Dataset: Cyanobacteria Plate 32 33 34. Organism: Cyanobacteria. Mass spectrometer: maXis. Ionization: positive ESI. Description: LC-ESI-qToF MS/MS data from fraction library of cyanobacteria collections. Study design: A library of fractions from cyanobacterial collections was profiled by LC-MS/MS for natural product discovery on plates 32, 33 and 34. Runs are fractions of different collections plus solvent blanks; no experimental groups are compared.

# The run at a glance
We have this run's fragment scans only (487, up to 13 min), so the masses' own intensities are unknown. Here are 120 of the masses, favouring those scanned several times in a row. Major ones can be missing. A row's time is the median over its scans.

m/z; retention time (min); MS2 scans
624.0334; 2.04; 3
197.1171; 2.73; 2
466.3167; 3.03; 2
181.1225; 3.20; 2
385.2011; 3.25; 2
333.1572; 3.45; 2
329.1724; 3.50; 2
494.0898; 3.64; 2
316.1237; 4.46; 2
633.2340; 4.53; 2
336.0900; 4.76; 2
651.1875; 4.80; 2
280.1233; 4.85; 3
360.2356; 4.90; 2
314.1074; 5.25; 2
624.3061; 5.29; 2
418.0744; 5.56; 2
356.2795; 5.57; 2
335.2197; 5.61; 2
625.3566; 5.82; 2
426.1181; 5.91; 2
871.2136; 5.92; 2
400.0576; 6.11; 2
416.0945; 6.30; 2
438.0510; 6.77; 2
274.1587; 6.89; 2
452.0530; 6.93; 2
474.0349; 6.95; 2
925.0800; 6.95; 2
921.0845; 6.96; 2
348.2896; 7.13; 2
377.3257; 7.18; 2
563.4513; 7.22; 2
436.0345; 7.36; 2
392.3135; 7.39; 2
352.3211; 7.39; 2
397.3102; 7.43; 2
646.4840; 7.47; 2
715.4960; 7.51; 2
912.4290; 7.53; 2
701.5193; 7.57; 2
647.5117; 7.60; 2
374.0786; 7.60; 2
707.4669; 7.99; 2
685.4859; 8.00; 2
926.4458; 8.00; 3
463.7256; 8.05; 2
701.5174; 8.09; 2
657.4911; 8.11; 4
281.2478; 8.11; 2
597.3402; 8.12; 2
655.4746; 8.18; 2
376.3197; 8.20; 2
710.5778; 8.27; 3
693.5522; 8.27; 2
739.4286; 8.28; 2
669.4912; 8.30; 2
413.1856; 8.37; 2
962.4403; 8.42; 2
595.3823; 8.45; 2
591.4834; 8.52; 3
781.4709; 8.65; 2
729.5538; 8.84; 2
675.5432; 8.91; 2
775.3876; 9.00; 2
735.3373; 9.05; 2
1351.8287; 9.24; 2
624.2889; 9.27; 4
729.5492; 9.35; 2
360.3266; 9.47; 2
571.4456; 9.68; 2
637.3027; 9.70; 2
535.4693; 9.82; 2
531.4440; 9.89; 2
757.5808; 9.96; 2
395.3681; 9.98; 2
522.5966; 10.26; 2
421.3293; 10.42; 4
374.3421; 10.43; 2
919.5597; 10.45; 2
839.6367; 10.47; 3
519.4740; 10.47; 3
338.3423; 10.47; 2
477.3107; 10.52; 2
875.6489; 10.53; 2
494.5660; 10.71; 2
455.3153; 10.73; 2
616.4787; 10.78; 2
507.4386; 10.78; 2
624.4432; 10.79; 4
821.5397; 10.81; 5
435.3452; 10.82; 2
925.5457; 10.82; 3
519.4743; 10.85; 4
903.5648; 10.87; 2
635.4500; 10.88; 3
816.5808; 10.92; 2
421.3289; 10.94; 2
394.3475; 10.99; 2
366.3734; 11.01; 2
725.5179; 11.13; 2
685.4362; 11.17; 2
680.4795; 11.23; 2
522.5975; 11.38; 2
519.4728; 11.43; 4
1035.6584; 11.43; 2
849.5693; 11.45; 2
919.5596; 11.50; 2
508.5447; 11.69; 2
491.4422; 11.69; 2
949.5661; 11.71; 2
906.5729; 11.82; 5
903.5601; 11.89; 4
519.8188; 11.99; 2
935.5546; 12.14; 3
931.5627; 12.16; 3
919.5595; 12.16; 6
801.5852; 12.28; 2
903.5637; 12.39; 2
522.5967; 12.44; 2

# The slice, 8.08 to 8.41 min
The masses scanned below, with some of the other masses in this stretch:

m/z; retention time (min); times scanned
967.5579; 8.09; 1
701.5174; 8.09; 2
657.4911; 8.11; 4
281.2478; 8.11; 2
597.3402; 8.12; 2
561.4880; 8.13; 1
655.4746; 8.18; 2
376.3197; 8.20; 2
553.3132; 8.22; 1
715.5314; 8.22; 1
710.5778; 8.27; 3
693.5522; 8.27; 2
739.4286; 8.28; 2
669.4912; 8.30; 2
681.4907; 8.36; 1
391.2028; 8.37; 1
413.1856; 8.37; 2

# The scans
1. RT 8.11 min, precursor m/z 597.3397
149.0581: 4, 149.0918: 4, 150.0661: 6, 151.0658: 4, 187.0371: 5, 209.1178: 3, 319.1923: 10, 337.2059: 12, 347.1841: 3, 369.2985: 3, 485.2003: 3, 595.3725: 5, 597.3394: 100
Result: Likely formula C33H50O8 ([M+Na]+, ion C33H50NaO8+). Estimated probability 0.91. Likely class: Benzene and substituted derivatives. Another ion of the same compound would help confirm this.
Annotated peaks:
m/z 149.0581 C7H10NaO2+
m/z 187.0371 C9H8NaO3+
m/z 209.1178 C12H17O3+
m/z 319.1923 C19H27O4+
m/z 597.3394 C33H50NaO8+ precursor

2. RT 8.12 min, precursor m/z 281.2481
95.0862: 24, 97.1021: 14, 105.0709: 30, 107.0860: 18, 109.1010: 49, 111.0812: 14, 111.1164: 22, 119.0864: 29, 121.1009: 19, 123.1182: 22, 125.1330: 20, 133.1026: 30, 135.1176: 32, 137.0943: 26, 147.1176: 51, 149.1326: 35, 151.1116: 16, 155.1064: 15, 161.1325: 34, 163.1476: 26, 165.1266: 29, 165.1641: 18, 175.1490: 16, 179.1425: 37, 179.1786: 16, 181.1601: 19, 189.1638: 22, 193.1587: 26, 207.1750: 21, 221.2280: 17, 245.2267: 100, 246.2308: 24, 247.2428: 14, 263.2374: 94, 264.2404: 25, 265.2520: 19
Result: Likely formula C18H32O2 ([M+H]+, ion C18H33O2+). Estimated probability 0.80.
Annotated peaks:
m/z 95.0862 C7H11+
m/z 97.1021 C7H13+
m/z 105.0709 C8H9+
m/z 107.0860 C8H11+
m/z 109.1010 C8H13+
m/z 111.0812 C7H11O+
m/z 111.1164 C8H15+
m/z 119.0864 C9H11+
m/z 121.1009 C9H13+
m/z 125.1330 C9H17+
m/z 135.1176 C10H15+
m/z 147.1176 C11H15+
m/z 149.1326 C11H17+
m/z 151.1116 C10H15O+
m/z 155.1064 C9H15O2+
m/z 163.1476 C12H19+
m/z 165.1266 C11H17O+
m/z 165.1641 C12H21+
m/z 179.1425 C12H19O+
m/z 179.1786 C13H23+
m/z 193.1587 C13H21O+ (C5H12O lost)
m/z 207.1750 C14H23O+ (C4H10O lost)
m/z 245.2267 C18H29+ (2 H2O lost)
m/z 263.2374 C18H31O+ (H2O lost)

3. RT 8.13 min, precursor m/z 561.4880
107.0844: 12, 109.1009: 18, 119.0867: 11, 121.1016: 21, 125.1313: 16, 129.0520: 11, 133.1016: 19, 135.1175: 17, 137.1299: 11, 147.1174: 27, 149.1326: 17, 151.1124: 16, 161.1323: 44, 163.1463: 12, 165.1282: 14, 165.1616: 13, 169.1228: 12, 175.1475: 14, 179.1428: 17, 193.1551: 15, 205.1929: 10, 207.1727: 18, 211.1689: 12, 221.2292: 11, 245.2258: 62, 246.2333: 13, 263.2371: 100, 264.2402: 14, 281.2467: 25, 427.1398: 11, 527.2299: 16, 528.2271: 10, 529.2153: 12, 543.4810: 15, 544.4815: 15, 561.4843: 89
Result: Elutes with scan 2, and together they fit one molecule, C18H32O2, as [M+H]+ there and [2M+H]+ here. So this ion is probably C36H65O4+.
Annotated peaks:
m/z 107.0844 C8H11+
m/z 109.1009 C8H13+
m/z 121.1016 C9H13+
m/z 125.1313 C9H17+
m/z 133.1016 C10H13+
m/z 135.1175 C10H15+
m/z 147.1174 C11H15+
m/z 149.1326 C11H17+
m/z 151.1124 C10H15O+
m/z 161.1323 C12H17+
m/z 165.1282 C11H17O+
m/z 169.1228 C10H17O2+
m/z 175.1475 C13H19+
m/z 179.1428 C12H19O+
m/z 211.1689 C13H23O2+
m/z 245.2258 C18H29+
m/z 246.2333 C18H30+•
m/z 263.2371 C18H31O+
m/z 281.2467 C18H33O2+
m/z 544.4815 C36H64O3+•
m/z 561.4843 C36H65O4+ precursor

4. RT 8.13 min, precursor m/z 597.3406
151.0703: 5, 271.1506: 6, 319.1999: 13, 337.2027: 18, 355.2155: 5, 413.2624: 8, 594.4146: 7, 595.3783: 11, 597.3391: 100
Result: Ion formula C33H50NaO8+; adduct and structure open. Another ion of the same compound would help confirm this.

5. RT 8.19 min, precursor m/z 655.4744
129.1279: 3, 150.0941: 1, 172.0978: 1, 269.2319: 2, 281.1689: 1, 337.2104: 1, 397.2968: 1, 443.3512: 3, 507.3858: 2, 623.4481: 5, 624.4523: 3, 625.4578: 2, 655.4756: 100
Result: Mass differences fit CH4O to 623.4481. Small ions: 129.1279 C8H17O+.

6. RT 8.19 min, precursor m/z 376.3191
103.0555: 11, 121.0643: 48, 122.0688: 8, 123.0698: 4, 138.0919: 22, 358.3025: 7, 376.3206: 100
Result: Likely N-[2-(4-hydroxyphenyl)ethyl]hexadecanamide, CCCCCCCCCCCCCCCC(=O)NCCc1ccc(O)cc1 or a close isomer (C24H41NO2, [M+H]+). Estimated probability 0.82.
Annotated peaks:
m/z 121.0643 C8H9O+
m/z 138.0919 C8H12NO+
m/z 376.3206 C24H42NO2+ precursor
Possible structures for C24H41NO2 [M+H]+ (probability):
N-[2-(4-hydroxyphenyl)ethyl]hexadecanamide, CCCCCCCCCCCCCCCC(=O)NCCc1ccc(O)cc1 (0.47)
not listed (0.53)

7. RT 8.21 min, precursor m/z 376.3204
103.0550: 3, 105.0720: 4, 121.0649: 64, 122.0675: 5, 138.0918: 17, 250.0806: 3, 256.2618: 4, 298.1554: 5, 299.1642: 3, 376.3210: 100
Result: Likely N-[2-(4-hydroxyphenyl)ethyl]hexadecanamide, CCCCCCCCCCCCCCCC(=O)NCCc1ccc(O)cc1 or a close isomer (C24H41NO2, [M+H]+). Estimated probability 0.82.
Annotated peaks:
m/z 103.0550 C8H7+
m/z 121.0649 C8H9O+
m/z 138.0918 C8H12NO+
m/z 256.2618 C16H34NO+
m/z 376.3210 C24H42NO2+ precursor
Possible structures for C24H41NO2 [M+H]+ (probability):
N-[2-(4-hydroxyphenyl)ethyl]hexadecanamide, CCCCCCCCCCCCCCCC(=O)NCCc1ccc(O)cc1 (0.47)
not listed (0.53)

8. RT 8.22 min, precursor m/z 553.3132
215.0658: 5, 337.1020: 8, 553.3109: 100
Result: Ion formula C31H46NaO7+; adduct and structure open. Another ion of the same compound would help confirm this.

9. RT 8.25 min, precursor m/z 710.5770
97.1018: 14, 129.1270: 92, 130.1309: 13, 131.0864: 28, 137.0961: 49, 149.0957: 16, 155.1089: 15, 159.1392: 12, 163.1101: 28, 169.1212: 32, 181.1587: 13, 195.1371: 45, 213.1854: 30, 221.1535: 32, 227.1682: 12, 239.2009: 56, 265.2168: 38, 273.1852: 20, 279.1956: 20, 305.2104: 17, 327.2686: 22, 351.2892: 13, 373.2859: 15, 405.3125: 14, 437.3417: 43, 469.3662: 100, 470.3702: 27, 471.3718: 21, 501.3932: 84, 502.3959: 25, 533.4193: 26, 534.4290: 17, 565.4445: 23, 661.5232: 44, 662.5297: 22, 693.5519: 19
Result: Mass differences fit NH3 to 693.5519. Small ions: 131.0864 C10H11+, 97.1018 C7H13+.

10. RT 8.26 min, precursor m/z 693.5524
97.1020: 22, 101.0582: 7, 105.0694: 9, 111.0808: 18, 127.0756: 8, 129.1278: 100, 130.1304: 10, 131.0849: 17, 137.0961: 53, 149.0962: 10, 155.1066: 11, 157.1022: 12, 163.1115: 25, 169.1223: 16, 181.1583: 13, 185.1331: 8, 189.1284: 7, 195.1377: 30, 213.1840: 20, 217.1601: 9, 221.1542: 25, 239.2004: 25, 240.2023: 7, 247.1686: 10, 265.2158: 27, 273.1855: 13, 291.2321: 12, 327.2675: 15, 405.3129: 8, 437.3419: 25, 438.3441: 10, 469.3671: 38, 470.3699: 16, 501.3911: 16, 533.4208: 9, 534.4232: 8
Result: Small ions: 157.1022 C12H13+, 131.0849 C10H11+, 129.1278 C8H17O+, 111.0808 C7H11O+, 105.0694 C8H9+, 97.1020 C7H13+.

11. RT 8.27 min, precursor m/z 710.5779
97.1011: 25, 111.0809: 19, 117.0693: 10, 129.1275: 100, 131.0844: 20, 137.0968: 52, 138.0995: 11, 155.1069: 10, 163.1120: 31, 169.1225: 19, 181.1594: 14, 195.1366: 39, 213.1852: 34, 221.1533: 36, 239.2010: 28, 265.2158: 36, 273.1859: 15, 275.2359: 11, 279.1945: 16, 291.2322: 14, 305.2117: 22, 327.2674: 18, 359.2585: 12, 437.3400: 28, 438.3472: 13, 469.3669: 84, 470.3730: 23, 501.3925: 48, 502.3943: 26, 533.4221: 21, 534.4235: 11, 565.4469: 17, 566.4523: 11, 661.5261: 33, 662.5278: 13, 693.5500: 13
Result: Mass differences fit NH3 to 693.5500. Small ions: 137.0968 C9H13O+, 117.0693 C9H9+, 111.0809 C7H11O+, 97.1011 C7H13+.

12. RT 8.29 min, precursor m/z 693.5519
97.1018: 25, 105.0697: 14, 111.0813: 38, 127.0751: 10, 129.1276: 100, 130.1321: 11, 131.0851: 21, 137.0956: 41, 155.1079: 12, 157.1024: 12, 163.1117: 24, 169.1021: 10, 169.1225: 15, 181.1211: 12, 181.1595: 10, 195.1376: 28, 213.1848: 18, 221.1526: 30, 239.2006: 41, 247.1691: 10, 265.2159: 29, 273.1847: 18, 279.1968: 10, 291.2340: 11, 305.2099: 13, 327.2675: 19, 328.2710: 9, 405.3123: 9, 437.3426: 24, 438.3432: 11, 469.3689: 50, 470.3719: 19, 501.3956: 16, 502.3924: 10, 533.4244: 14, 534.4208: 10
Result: Small ions: 169.1021 C13H13+, 131.0851 C10H11+, 111.0813 C7H11O+, 105.0697 C8H9+, 97.1018 C7H13+.

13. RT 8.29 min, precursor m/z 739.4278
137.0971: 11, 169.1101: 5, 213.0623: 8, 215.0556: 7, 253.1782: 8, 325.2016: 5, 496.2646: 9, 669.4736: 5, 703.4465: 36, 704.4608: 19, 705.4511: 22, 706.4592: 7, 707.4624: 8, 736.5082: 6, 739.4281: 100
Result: Mass differences fit HCl to 703.4465. Small ions: 137.0971 C9H13O+.

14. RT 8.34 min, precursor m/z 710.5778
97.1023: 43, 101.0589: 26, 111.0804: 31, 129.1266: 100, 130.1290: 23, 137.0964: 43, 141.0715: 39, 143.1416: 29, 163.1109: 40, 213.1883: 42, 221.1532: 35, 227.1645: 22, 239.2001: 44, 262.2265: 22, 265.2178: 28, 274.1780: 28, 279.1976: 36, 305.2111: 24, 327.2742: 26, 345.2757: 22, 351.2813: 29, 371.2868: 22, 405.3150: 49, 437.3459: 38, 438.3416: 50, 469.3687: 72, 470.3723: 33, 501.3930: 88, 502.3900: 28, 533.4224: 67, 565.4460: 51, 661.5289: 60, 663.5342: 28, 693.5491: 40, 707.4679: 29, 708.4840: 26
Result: Mass differences fit NH3 to 693.5491. Small ions: 137.0964 C9H13O+.

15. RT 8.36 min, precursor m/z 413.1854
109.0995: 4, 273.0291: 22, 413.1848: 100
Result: [M+Na]+ of C22H31O4P; best candidate, uncertain: Isodecyl diphenyl phosphate, CC(C)CCCCCCCOP(=O)(Oc1ccccc1)Oc1ccccc1. A better scan would help confirm this. Estimated probability 0.68.
Annotated peaks:
m/z 273.0291 C12H11NaO4P+
m/z 413.1848 C22H31NaO4P+ precursor
Possible structures for C22H31O4P [M+Na]+ (probability):
Isodecyl diphenyl phosphate, CC(C)CCCCCCCOP(=O)(Oc1ccccc1)Oc1ccccc1 (0.68)
not listed (0.32)

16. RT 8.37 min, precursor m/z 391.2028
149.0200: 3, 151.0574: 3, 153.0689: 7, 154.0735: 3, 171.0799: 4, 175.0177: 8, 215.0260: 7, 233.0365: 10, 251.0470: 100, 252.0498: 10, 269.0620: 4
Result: Appears at about the same time as scan 15, and the two masses fit one molecule, C22H31O4P, as [M+Na]+ there and [M+H]+ here. [M+H]+, C22H31O4P, CC(C)CCCCCCCOP(=O)(Oc1ccccc1)Oc1ccccc1, Isodecyl diphenyl phosphate [level 2].
Annotated peaks:
m/z 153.0689 C12H9+
m/z 233.0365 C12H10O3P+
m/z 251.0470 C12H12O4P+

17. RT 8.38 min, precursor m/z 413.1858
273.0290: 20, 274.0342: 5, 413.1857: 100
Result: Elutes with scan 16, and the two masses fit one molecule, C22H31O4P, as [M+H]+ there and [M+Na]+ here. [M+Na]+ of C22H31O4P; best candidate, uncertain: Isodecyl diphenyl phosphate, CC(C)CCCCCCCOP(=O)(Oc1ccccc1)Oc1ccccc1. Estimated probability 0.56. Likely class: Organic phosphoric acids and derivatives.
Annotated peaks:
m/z 273.0290 C12H11NaO4P+
m/z 413.1857 C22H31NaO4P+ precursor
Possible structures for C22H31O4P [M+Na]+ (probability):
Isodecyl diphenyl phosphate, CC(C)CCCCCCCOP(=O)(Oc1ccccc1)Oc1ccccc1 (0.56)
decyl diphenyl phosphate, CCCCCCCCCCOP(=O)(Oc1ccccc1)Oc1ccccc1 (0.10)
3,7-dimethyloctyl diphenyl phosphate, CC(C)CCCC(C)CCOP(=O)(Oc1ccccc1)Oc1ccccc1 (0.03)
not listed (0.31)

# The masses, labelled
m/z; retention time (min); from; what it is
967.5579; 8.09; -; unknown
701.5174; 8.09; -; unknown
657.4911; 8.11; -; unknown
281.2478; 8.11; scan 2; probably C18H32O2 [M+H]+
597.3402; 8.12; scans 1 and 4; probably C33H50O8 [M+Na]+
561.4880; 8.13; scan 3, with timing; probably [2M+H]+ of the molecule that gives 281.2478 (C18H32O2)
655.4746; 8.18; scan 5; unknown
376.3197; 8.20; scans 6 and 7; likely N-[2-(4-hydroxyphenyl)ethyl]hexadecanamide or an isomer, C24H41NO2 [M+H]+
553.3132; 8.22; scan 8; probably C31H46NaO7+
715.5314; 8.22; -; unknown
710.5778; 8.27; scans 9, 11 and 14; unknown
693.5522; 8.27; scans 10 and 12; unknown
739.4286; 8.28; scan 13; unknown
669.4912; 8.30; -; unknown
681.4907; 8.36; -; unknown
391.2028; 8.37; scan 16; putatively Isodecyl diphenyl phosphate, C22H31O4P [M+H]+, usually a lab contaminant
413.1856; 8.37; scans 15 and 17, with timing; probably [M+Na]+ of the molecule that gives 391.2028 (putatively Isodecyl diphenyl phosphate), usually a lab contaminant

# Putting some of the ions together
- At 8.11 min, 2 masses probably come from one molecule, C18H32O2: 281.2478 [M+H]+ and 561.4880 [2M+H]+.
- At 8.37 min, 2 masses probably come from one molecule, putatively Isodecyl diphenyl phosphate (C22H31O4P), usually a lab contaminant: 391.2028 [M+H]+ and 413.1856 [M+Na]+.